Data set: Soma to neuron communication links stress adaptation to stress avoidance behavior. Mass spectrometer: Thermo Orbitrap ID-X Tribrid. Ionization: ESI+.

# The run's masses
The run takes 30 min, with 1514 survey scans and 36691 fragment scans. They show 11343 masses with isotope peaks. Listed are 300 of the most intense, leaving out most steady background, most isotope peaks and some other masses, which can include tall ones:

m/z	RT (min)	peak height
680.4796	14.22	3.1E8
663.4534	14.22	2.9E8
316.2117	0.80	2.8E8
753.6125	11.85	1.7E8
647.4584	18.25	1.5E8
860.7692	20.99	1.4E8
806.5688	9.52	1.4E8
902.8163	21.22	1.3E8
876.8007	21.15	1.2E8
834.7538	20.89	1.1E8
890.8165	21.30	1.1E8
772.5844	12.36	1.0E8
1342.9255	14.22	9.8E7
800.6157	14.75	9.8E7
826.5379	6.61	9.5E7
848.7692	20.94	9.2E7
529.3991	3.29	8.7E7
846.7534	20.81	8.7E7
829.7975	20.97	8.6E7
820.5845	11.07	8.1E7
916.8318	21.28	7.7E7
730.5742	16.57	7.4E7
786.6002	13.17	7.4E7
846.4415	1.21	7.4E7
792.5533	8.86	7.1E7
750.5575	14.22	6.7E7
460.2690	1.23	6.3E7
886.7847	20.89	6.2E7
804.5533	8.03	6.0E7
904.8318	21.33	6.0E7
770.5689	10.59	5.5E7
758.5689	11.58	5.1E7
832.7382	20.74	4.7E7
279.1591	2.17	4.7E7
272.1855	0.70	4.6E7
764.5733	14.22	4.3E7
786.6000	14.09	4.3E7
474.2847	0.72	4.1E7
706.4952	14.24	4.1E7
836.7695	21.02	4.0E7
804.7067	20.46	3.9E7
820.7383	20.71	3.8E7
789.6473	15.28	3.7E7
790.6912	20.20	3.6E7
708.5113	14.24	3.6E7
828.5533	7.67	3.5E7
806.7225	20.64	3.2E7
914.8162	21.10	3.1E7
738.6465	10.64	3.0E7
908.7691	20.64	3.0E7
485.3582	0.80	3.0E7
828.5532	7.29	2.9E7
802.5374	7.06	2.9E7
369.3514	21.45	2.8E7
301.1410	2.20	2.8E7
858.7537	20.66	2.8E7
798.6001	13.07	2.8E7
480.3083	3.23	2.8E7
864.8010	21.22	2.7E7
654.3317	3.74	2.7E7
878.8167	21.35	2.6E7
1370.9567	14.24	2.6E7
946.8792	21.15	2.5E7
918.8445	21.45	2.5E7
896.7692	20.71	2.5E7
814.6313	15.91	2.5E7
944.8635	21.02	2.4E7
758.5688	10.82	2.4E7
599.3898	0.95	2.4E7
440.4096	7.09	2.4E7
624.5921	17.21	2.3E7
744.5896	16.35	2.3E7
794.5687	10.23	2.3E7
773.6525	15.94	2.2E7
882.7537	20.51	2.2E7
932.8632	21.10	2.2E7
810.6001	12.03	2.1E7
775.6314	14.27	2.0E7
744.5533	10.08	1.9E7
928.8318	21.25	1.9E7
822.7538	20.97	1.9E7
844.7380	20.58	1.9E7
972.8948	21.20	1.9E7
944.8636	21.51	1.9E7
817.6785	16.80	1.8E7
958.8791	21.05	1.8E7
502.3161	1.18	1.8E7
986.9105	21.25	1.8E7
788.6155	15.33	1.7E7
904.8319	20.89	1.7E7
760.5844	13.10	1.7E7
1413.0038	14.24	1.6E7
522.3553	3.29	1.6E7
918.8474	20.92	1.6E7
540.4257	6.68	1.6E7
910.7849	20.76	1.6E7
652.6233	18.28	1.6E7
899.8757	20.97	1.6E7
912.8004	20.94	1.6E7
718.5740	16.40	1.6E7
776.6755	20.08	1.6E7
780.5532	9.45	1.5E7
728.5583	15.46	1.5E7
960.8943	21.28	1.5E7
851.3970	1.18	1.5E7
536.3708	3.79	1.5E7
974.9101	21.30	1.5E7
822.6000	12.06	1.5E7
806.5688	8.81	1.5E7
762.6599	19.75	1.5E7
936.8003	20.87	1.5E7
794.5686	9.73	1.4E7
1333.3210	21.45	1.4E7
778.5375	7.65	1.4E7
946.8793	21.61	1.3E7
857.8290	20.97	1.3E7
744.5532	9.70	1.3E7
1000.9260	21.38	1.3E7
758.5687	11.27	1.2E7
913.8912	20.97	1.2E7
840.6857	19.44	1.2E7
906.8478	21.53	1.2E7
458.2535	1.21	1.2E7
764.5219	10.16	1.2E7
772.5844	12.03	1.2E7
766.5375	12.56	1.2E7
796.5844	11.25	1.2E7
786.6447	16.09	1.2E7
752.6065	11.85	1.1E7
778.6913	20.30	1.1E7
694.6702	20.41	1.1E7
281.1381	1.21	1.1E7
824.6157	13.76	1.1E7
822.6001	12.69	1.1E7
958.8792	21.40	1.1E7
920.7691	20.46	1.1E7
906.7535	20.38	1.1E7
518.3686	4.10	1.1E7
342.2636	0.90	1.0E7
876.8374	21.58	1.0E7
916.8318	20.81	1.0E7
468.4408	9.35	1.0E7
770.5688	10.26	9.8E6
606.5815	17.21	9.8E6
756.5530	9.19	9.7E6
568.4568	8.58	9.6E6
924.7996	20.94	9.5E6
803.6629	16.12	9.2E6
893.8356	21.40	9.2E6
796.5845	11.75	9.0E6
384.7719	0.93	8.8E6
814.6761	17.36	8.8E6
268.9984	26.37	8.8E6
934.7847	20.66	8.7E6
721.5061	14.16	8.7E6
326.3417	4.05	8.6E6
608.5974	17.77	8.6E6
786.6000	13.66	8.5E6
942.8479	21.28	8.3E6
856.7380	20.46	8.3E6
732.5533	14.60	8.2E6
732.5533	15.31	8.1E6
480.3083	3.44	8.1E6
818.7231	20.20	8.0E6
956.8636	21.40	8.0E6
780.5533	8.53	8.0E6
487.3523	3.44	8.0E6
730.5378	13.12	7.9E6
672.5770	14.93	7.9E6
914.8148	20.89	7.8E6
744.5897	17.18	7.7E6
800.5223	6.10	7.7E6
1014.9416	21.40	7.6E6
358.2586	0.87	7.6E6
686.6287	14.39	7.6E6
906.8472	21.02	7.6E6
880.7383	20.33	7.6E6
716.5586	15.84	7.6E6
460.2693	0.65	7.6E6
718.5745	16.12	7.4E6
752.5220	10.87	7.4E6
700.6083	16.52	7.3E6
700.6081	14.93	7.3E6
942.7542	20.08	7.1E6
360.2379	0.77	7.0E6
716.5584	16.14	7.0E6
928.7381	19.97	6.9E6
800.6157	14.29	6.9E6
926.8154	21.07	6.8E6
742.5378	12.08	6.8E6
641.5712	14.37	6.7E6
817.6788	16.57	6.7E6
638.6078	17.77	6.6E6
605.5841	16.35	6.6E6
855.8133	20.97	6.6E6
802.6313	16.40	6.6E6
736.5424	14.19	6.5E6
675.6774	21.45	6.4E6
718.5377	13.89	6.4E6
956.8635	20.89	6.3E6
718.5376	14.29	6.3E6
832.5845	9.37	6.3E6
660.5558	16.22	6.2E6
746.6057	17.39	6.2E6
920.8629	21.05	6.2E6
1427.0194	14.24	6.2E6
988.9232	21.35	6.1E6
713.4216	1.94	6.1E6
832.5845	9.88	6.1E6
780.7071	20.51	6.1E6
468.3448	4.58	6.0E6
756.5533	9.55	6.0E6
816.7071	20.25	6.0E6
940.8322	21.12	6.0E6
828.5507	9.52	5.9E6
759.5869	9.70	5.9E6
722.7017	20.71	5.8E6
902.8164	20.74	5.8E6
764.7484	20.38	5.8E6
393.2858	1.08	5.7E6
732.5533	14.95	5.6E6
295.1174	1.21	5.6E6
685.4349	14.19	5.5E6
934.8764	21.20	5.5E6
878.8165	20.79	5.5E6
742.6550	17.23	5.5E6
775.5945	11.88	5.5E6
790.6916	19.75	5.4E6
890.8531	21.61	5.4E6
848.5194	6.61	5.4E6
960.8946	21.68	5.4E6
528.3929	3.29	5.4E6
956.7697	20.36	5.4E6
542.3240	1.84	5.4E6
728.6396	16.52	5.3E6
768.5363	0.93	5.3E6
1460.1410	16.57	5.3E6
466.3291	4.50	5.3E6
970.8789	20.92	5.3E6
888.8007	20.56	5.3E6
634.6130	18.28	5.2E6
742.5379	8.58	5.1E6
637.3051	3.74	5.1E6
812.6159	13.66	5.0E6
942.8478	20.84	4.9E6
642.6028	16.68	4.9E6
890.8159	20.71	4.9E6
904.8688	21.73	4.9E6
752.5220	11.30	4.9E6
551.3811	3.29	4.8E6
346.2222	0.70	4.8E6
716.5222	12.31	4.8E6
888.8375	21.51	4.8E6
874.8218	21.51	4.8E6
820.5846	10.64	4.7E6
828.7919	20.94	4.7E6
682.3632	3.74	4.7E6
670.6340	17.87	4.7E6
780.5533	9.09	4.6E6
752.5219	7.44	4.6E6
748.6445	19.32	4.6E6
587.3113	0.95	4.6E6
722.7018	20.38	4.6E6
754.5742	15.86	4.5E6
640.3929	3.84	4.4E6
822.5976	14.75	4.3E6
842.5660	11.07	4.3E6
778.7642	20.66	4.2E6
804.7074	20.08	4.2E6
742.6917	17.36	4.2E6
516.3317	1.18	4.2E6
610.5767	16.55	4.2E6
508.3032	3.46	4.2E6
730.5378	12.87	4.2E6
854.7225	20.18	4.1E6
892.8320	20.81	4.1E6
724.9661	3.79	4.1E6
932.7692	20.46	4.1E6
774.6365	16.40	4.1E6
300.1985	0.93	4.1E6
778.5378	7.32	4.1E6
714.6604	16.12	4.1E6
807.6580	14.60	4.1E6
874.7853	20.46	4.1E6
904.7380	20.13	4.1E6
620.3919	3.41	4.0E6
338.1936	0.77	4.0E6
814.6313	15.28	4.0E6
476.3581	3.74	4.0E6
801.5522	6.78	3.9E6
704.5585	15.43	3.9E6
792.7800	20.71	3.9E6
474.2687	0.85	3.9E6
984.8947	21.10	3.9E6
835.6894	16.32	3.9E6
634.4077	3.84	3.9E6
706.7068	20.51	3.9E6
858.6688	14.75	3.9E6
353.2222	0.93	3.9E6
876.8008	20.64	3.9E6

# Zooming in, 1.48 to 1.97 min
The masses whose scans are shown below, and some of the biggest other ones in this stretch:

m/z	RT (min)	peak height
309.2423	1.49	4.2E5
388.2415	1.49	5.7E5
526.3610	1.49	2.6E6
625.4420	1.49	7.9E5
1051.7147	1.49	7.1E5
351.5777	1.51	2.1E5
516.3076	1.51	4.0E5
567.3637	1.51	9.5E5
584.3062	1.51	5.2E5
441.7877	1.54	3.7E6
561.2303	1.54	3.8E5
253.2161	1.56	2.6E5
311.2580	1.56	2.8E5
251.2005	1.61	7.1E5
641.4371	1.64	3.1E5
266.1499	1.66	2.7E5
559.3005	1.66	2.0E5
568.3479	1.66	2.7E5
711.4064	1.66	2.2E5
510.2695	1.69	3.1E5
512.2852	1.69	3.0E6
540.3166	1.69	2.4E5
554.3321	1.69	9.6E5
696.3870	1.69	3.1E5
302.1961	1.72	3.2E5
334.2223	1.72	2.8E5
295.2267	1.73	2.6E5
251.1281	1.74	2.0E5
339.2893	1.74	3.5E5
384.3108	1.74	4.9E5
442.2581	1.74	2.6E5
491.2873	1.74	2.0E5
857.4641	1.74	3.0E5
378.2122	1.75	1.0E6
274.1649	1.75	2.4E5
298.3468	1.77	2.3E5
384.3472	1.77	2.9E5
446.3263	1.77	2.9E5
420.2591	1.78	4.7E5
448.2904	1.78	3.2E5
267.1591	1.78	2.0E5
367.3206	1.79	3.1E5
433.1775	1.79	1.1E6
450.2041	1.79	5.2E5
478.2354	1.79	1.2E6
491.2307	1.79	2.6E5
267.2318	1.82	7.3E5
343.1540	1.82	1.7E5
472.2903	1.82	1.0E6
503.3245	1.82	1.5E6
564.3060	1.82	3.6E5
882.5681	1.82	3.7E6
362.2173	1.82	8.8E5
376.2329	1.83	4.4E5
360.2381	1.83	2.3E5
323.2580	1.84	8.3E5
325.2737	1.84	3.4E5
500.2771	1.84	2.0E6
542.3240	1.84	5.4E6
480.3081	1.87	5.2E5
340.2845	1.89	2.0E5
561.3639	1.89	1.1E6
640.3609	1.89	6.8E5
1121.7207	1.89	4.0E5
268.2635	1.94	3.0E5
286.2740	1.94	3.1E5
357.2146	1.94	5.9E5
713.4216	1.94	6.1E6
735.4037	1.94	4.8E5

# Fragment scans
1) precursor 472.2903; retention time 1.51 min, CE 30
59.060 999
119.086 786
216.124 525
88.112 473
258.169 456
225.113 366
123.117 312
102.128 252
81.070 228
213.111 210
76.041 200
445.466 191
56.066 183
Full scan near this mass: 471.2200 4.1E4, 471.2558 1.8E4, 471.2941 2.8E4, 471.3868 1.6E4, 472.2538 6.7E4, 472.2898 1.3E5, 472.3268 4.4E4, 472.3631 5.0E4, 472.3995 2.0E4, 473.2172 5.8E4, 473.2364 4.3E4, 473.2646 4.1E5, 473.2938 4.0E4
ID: Ion formula probably C24H42NO8+. The call may need more than this one scan. Estimated probability 0.68. The spectrum may be mixed.
Assigned peaks: 258.169 C13H24NO4+; 216.124 C10H18NO4+; 213.111 C11H17O4+; 123.117 C9H15+; 119.086 C9H11+; 81.070 C6H9+

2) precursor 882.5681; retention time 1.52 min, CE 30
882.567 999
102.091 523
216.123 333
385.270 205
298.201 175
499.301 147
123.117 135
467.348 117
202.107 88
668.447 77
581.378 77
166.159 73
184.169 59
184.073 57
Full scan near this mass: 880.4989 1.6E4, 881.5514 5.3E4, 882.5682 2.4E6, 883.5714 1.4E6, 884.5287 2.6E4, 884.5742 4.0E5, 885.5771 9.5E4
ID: Fragments with one fitting formula: 166.159 C11H20N+, 123.117 C9H15+, 102.091 C5H12NO+.

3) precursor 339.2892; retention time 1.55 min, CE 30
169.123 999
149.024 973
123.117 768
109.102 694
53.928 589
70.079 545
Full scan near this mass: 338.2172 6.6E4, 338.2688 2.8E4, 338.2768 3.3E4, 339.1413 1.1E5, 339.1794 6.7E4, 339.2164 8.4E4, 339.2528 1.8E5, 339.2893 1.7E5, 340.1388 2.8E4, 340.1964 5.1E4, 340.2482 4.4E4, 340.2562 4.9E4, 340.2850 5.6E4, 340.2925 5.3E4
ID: Ion formula probably C21H39O3+. Estimated probability 0.83. The spectrum may be mixed.
Assigned peaks: 169.123 C10H17O2+; 123.117 C9H15+; 109.102 C8H13+

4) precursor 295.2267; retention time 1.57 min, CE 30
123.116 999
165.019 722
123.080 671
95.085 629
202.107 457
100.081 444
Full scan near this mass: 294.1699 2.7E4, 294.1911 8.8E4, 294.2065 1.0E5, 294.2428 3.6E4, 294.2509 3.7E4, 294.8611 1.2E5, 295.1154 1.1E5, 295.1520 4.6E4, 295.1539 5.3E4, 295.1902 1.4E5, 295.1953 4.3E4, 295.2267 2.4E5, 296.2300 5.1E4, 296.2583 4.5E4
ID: Ion formula probably C18H31O3+. Estimated probability 0.86. The spectrum may be mixed.
Assigned peaks: 123.116 C9H15+; 123.080 C8H11O+; 95.085 C7H11+

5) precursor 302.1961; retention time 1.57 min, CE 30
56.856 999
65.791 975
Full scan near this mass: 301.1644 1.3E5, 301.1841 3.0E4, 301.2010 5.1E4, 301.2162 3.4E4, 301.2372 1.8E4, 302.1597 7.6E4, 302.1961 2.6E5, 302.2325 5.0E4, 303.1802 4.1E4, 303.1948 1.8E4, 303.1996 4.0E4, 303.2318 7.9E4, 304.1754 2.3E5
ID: Ion formula probably C15H28NO5+. A better scan would help confirm this. Some main peaks are unassigned, so the spectrum may be mixed.

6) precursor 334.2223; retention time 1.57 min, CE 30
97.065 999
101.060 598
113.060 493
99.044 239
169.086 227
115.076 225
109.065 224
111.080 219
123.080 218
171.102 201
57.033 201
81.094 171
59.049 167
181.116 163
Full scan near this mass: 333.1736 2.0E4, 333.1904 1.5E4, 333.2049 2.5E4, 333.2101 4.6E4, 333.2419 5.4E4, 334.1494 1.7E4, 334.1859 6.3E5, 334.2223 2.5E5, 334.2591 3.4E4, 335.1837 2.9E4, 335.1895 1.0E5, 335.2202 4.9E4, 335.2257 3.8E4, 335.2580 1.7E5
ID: Ion formula probably C16H32NO6+. Estimated probability 0.50. The spectrum may be mixed.
Chance of each structure for C16H28O6 [M+NH4]+: 29% CCCCOC1C(C2COC(C)(C)O2)OC2OC(C)(C)OC21; 71% other
Assigned peaks: 169.086 C9H13O3+; 123.080 C8H11O+; 115.076 C6H11O2+; 113.060 C6H9O2+; 111.080 C7H11O+; 109.065 C7H9O+; 101.060 C5H9O2+; 99.044 C5H7O2+; 97.065 C6H9O+; 59.049 C3H7O+; 57.033 C3H5O+

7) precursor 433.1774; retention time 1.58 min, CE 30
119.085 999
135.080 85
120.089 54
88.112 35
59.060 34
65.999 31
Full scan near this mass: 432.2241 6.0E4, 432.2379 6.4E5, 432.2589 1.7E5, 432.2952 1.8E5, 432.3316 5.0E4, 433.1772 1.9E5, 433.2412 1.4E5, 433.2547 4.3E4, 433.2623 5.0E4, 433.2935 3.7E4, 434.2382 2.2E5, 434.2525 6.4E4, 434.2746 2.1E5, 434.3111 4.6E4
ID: Fragments with one fitting formula: 135.080 C9H11O+, 119.085 C9H11+. The spectrum may be mixed.

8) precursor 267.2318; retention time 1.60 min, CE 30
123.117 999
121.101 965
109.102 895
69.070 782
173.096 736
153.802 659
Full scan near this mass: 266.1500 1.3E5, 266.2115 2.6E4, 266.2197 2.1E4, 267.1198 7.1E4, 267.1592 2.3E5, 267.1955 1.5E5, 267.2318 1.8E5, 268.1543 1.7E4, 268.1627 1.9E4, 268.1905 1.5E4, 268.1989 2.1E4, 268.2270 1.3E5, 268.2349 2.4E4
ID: Ion formula C17H31O2+; adduct and structure open. Estimated probability 0.92.
Chance of each structure for C17H30O2 [M+H]+: 10% [(4E)-5,9-dimethyldeca-4,8-dienyl] 3-methylbutanoate, CC(C)=CCCC(C)=CCCCOC(=O)CC(C)C; 4% (2,9-dimethyl-6-propan-2-yldeca-5,8-dienyl) acetate, CC(=O)OCC(C)CCC=C(CC=C(C)C)C(C)C; 86% other
Assigned peaks: 123.117 C9H15+; 121.101 C9H13+; 109.102 C8H13+; 69.070 C5H9+

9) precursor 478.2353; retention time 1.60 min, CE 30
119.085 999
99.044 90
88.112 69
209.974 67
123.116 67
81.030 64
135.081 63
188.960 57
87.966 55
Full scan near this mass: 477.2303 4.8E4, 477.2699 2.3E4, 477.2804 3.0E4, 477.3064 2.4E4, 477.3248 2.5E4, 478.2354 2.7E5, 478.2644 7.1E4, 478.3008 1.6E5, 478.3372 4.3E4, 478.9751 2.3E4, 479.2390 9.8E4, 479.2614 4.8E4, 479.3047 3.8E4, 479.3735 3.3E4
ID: Candidate ion formulas, none certain: C26H37ClNO5+, score 0.27. Fragments with one fitting formula: 135.081 C9H11O+, 119.085 C9H11+, 99.044 C5H7O2+, 88.112 C5H14N+. The spectrum may be mixed.

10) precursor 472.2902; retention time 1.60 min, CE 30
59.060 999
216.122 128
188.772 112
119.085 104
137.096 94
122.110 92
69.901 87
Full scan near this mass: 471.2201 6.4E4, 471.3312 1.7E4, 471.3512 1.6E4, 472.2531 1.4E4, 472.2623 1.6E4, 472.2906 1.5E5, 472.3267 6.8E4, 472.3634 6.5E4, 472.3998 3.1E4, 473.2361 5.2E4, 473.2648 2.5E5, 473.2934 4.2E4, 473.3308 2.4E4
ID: Fragments with one fitting formula: 119.085 C9H11+, 59.060 C2H7N2+. The spectrum may be mixed.

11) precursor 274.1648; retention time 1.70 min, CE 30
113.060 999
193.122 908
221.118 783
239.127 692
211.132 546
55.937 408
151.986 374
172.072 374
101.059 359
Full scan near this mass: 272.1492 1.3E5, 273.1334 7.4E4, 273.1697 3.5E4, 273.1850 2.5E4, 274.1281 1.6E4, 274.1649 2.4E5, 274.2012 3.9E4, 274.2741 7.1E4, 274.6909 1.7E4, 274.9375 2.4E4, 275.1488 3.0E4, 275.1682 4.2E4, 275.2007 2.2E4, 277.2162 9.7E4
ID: C13H24NO5+; most likely C13H20O5 as [M+NH4]+. No structure assigned. Estimated probability 0.93.
Assigned peaks: 239.127 C13H19O4+ loss of H2O + NH3; 221.118 C13H17O3+ loss of 2 H2O + NH3; 211.132 C12H19O3+ loss of CH5NO2; 193.122 C12H17O2+; 113.060 C6H9O2+; 101.059 C5H9O2+

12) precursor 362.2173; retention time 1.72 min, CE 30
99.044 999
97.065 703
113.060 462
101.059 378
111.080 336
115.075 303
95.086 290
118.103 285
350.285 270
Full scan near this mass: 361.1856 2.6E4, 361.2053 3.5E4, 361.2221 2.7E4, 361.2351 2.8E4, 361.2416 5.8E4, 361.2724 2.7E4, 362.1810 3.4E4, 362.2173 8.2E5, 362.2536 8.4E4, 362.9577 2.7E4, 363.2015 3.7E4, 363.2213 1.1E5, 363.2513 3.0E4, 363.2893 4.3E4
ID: Ion formula C17H32NO7+; adduct and structure open. Estimated probability 0.97.
Assigned peaks: 115.075 C6H11O2+; 113.060 C6H9O2+; 111.080 C7H11O+; 101.059 C5H9O2+; 99.044 C5H7O2+; 97.065 C6H9O+; 95.086 C7H11+

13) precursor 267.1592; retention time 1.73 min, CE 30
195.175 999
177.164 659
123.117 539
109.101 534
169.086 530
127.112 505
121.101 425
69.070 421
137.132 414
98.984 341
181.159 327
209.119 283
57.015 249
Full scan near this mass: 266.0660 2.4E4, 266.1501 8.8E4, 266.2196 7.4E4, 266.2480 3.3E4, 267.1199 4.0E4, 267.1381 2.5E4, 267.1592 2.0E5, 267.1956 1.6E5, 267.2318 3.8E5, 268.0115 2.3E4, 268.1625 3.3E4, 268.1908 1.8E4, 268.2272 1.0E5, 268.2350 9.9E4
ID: Ion formula C15H23O4+; adduct and structure open. Estimated probability 0.99.
Assigned peaks: 195.175 C13H23O+ loss of C2O3; 181.159 C12H21O+ loss of C3H2O3; 177.164 C13H21+ loss of C2H2O4; 169.086 C9H13O3+ loss of C6H10O; 137.132 C10H17+; 127.112 C8H15O+; 123.117 C9H15+; 121.101 C9H13+; 109.101 C8H13+; 69.070 C5H9+

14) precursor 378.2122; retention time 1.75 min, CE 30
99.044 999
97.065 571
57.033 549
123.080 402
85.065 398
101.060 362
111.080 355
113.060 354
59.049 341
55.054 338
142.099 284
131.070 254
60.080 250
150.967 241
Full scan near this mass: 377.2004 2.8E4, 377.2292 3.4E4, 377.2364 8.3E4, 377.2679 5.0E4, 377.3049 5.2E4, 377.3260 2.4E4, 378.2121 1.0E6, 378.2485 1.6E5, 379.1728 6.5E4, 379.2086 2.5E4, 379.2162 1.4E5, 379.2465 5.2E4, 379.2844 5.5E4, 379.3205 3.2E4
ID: Ion formula C17H32NO8+; adduct and structure open. Estimated probability 0.98.
Assigned peaks: 131.070 C6H11O3+; 123.080 C8H11O+; 113.060 C6H9O2+; 111.080 C7H11O+; 101.060 C5H9O2+; 99.044 C5H7O2+; 97.065 C6H9O+; 85.065 C5H9O+; 59.049 C3H7O+; 57.033 C3H5O+; 55.054 C4H7+

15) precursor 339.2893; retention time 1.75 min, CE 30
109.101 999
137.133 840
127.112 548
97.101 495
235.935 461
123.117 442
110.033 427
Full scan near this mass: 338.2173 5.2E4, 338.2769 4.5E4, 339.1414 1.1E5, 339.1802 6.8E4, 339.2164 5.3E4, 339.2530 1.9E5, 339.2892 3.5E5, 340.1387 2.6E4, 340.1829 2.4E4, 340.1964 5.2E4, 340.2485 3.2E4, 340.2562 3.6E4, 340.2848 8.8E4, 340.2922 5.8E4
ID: Ion formula C21H39O3+; adduct and structure open. Estimated probability 0.94.
Assigned peaks: 137.133 C10H17+; 127.112 C8H15O+; 123.117 C9H15+; 109.101 C8H13+; 97.101 C7H13+

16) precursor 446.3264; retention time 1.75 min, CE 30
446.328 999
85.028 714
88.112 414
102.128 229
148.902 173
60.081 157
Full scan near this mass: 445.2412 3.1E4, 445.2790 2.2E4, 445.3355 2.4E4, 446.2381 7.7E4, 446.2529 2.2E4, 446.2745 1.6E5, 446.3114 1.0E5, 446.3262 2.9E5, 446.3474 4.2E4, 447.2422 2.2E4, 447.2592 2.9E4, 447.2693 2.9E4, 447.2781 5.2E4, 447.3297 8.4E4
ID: Ion formula C27H44NO4+; adduct and structure open. Estimated probability 0.90.
Assigned peaks: 446.328 precursor; 102.128 C6H16N+; 88.112 C5H14N+; 85.028 C4H5O2+; 60.081 C3H10N+

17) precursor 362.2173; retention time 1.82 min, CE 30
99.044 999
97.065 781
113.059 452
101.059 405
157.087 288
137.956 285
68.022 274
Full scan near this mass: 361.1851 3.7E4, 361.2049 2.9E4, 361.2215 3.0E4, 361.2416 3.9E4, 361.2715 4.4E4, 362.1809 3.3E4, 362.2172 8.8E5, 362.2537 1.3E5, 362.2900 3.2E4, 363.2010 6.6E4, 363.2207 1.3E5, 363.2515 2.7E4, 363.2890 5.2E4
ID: Ion formula C17H32NO7+; adduct and structure open. Estimated probability 0.97.
Chance of each structure for C17H28O7 [M+NH4]+: 11% [6-oxo-6-(2-prop-2-enoyloxyethoxy)hexyl] 6-hydroxyhexanoate, C=CC(=O)OCCOC(=O)CCCCCOC(=O)CCCCCO; 4% C=CC(=O)OCCCOC(C1COC(C)(C)O1)C1COC(C)(C)O1; 85% other
Assigned peaks: 157.087 C8H13O3+; 113.059 C6H9O2+; 101.059 C5H9O2+; 99.044 C5H7O2+; 97.065 C6H9O+

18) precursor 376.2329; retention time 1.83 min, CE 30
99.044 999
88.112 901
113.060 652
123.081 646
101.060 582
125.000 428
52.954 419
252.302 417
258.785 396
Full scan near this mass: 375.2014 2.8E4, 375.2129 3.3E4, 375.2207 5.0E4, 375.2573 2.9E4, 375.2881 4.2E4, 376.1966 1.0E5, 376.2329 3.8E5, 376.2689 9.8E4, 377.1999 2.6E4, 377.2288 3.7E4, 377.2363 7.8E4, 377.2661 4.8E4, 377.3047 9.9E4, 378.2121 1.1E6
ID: Ion formula probably C18H34NO7+. Estimated probability 0.65.
Assigned peaks: 123.081 C8H11O+; 113.060 C6H9O2+; 101.060 C5H9O2+; 99.044 C5H7O2+; 88.112 C5H14N+

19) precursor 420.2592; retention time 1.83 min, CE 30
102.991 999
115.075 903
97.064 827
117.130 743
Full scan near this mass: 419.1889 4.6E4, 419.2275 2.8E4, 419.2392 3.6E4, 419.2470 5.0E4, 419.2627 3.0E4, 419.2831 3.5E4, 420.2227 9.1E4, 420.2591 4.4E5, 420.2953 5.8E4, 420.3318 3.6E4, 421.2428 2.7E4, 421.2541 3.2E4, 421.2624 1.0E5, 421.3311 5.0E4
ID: Ion formula probably C20H38NO8+. A better scan would help confirm this.

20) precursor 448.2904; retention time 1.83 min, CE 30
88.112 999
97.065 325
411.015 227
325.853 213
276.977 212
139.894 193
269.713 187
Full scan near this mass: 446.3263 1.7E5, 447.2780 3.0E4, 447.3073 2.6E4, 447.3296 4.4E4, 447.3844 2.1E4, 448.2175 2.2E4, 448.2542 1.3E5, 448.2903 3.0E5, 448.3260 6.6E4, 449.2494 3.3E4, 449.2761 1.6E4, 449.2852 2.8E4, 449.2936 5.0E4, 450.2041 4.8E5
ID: Candidate ion formulas, none certain: C22H42NO8+, score 0.34. Fragments with one fitting formula: 97.065 C6H9O+, 88.112 C5H14N+.

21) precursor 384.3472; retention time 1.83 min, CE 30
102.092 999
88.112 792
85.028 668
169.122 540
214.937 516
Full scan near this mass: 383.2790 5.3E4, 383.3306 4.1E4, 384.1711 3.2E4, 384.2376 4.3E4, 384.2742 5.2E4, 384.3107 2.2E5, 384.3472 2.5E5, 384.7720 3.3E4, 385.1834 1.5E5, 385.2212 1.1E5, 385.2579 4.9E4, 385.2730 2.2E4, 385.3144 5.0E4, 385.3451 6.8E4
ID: Ion formula C23H46NO3+; adduct and structure open. Estimated probability 0.95.
Chance of each structure for C23H45NO3 [M+H]+: 25% Serinolamide A, CCCCCCCCCCCCCC=CCCC(=O)N(C)C(CO)COC; 75% other
Assigned peaks: 169.122 C10H17O2+; 102.092 C5H12NO+; 88.112 C5H14N+; 85.028 C4H5O2+

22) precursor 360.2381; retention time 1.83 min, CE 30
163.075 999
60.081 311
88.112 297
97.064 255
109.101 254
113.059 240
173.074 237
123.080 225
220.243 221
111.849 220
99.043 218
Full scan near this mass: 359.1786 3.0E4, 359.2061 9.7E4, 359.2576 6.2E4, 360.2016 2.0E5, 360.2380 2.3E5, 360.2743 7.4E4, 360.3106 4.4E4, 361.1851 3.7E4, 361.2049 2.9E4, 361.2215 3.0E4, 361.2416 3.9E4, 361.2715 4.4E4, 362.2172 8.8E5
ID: Ion formula probably C18H34NO6+. A better scan would help confirm this. Estimated probability 0.83. The spectrum may be mixed.
Assigned peaks: 163.075 C10H11O2+; 123.080 C8H11O+; 113.059 C6H9O2+; 109.101 C8H13+; 99.043 C5H7O2+; 97.064 C6H9O+; 88.112 C5H14N+; 60.081 C3H10N+

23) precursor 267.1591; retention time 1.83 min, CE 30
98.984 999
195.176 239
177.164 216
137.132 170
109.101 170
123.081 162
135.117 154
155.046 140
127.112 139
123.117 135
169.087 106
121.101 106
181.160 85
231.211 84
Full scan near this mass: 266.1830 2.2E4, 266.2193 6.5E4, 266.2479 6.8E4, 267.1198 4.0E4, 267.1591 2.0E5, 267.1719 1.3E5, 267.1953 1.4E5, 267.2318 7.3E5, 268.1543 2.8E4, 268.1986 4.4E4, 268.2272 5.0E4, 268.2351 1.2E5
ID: Ion formula C15H23O4+; adduct and structure open. The spectrum may be mixed.

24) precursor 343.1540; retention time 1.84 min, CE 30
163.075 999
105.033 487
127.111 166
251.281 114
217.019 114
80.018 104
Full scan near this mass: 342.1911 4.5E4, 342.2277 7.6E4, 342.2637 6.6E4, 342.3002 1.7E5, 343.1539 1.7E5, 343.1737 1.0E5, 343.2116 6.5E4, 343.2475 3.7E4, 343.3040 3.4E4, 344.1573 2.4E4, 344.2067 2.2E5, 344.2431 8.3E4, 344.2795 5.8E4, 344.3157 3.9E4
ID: Tentatively Di(propylene glycol) dibenzoate, CC(COCC(C)OC(=O)c1ccccc1)OC(=O)c1ccccc1 (C20H22O5, [M+H]+). Estimated probability 0.55. Class: Benzene and substituted derivatives. The spectrum may be mixed.
Chance of each structure for C20H22O5 [M+H]+: 55% Di(propylene glycol) dibenzoate, CC(COCC(C)OC(=O)c1ccccc1)OC(=O)c1ccccc1; 14% 3-(3-benzoyloxypropoxy)propyl benzoate, O=C(OCCCOCCCOC(=O)c1ccccc1)c1ccccc1; 11% 2-(2-benzoyloxypropoxy)propyl benzoate, CC(COC(=O)c1ccccc1)OCC(C)OC(=O)c1ccccc1; 6% 2-(1-benzoyloxypropan-2-yloxy)propyl benzoate, CC(COC(=O)c1ccccc1)OC(C)COC(=O)c1ccccc1; 14% other
Assigned peaks: 163.075 C10H11O2+; 127.111 C8H15O+; 105.033 C7H5O+

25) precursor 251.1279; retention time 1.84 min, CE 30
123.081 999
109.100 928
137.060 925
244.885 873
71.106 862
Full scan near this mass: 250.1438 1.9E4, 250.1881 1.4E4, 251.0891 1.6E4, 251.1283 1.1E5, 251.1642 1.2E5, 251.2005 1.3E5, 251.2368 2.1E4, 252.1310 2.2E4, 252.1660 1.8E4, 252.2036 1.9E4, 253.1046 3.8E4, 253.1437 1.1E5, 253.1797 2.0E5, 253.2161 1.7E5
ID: Ion formula probably C14H19O4+. Estimated probability 0.72. The spectrum may be mixed.
Assigned peaks: 137.060 C8H9O2+; 123.081 C8H11O+; 109.100 C8H13+

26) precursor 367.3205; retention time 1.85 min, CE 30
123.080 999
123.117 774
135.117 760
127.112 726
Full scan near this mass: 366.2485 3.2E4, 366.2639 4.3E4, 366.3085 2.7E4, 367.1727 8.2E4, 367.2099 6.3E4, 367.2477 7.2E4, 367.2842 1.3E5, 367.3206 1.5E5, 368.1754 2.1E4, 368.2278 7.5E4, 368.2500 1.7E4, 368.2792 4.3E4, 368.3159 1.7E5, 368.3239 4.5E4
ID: Ion formula probably C23H43O3+. Estimated probability 0.85. The spectrum may be mixed.
Assigned peaks: 135.117 C10H15+; 127.112 C8H15O+; 123.117 C9H15+; 123.080 C8H11O+

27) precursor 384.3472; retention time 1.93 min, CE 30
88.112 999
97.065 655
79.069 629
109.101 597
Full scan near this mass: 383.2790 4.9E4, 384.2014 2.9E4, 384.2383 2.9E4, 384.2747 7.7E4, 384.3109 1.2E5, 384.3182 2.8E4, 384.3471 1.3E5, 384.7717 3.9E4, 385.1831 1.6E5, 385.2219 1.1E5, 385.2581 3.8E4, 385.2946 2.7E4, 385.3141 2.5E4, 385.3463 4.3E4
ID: Ion formula C23H46NO3+; adduct and structure open. Estimated probability 0.96.
Chance of each structure for C23H45NO3 [M+H]+: 35% 18-oxo-18-(pentylamino)octadecanoic acid, CCCCCNC(=O)CCCCCCCCCCCCCCCCC(=O)O; 65% other
Assigned peaks: 109.101 C8H13+; 97.065 C6H9O+; 88.112 C5H14N+

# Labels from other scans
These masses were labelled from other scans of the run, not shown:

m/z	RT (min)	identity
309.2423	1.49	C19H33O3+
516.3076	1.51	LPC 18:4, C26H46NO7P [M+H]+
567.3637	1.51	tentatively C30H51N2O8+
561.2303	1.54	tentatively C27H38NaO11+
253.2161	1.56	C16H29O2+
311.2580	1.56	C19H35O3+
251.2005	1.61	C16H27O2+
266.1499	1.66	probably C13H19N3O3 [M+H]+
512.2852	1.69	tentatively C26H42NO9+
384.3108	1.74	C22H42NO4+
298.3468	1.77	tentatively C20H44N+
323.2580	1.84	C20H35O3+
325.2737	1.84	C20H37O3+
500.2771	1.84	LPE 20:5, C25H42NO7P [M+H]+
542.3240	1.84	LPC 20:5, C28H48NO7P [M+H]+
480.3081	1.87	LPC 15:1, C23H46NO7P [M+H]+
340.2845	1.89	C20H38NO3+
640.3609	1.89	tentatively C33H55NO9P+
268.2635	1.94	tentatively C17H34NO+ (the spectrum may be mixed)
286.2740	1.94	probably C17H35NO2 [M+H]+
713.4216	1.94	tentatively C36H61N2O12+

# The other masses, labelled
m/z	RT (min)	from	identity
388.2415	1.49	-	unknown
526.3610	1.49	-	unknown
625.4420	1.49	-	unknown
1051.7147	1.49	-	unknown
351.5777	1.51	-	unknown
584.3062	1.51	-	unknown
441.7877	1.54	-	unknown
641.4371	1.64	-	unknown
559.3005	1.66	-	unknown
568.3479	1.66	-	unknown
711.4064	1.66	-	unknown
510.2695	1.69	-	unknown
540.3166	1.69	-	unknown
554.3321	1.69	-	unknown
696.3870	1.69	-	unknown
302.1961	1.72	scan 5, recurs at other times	tentatively C15H28NO5+ (the spectrum may be mixed) (perhaps background, or a peak's tail)
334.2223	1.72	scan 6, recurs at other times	tentatively C16H32NO6+ (the spectrum may be mixed) (perhaps background, or a peak's tail)
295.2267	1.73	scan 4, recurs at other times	tentatively C18H31O3+ (the spectrum may be mixed) (perhaps background, or a peak's tail)
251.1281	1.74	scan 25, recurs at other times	tentatively C14H19O4+ (the spectrum may be mixed) (perhaps background, or a peak's tail)
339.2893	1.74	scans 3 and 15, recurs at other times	tentatively C21H39O3+ (the spectrum may be mixed) (perhaps background, or a peak's tail)
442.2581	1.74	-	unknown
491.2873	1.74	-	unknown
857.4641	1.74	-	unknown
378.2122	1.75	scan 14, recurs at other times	C17H32NO8+ (perhaps background, or a peak's tail)
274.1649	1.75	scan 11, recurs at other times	probably C13H20O5 [M+NH4]+ (perhaps background, or a peak's tail)
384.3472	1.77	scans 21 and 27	C23H46NO3+
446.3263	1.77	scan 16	C27H44NO4+
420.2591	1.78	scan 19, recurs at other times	tentatively C20H38NO8+ (perhaps background, or a peak's tail)
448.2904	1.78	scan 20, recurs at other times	unknown (perhaps background, or a peak's tail)
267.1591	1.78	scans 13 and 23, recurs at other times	C15H23O4+ (perhaps background, or a peak's tail)
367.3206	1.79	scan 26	tentatively C23H43O3+ (the spectrum may be mixed)
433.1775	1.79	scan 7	unknown
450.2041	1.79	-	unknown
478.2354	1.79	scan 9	unknown
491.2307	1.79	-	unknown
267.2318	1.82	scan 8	C17H31O2+
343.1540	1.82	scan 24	tentatively Di(propylene glycol) dibenzoate, C20H22O5 [M+H]+ (the spectrum may be mixed), usually a lab contaminant
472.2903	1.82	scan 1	tentatively C24H42NO8+ (the spectrum may be mixed)
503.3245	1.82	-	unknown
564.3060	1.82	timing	probably [M+Na]+ of the molecule that gives 542.3240 (LPC 20:5)
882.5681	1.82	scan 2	unknown
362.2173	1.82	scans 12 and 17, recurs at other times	C17H32NO7+ (perhaps background, or a peak's tail)
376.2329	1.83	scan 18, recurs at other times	tentatively C18H34NO7+ (perhaps background, or a peak's tail)
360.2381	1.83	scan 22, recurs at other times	tentatively C18H34NO6+ (the spectrum may be mixed) (perhaps background, or a peak's tail)
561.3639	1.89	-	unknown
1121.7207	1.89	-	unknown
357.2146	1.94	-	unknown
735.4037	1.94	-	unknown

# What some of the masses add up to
- At 1.84 min, 2 masses probably come from one molecule, LPC 20:5 (C28H48NO7P): 542.3240 [M+H]+ and 564.3060 [M+Na]+.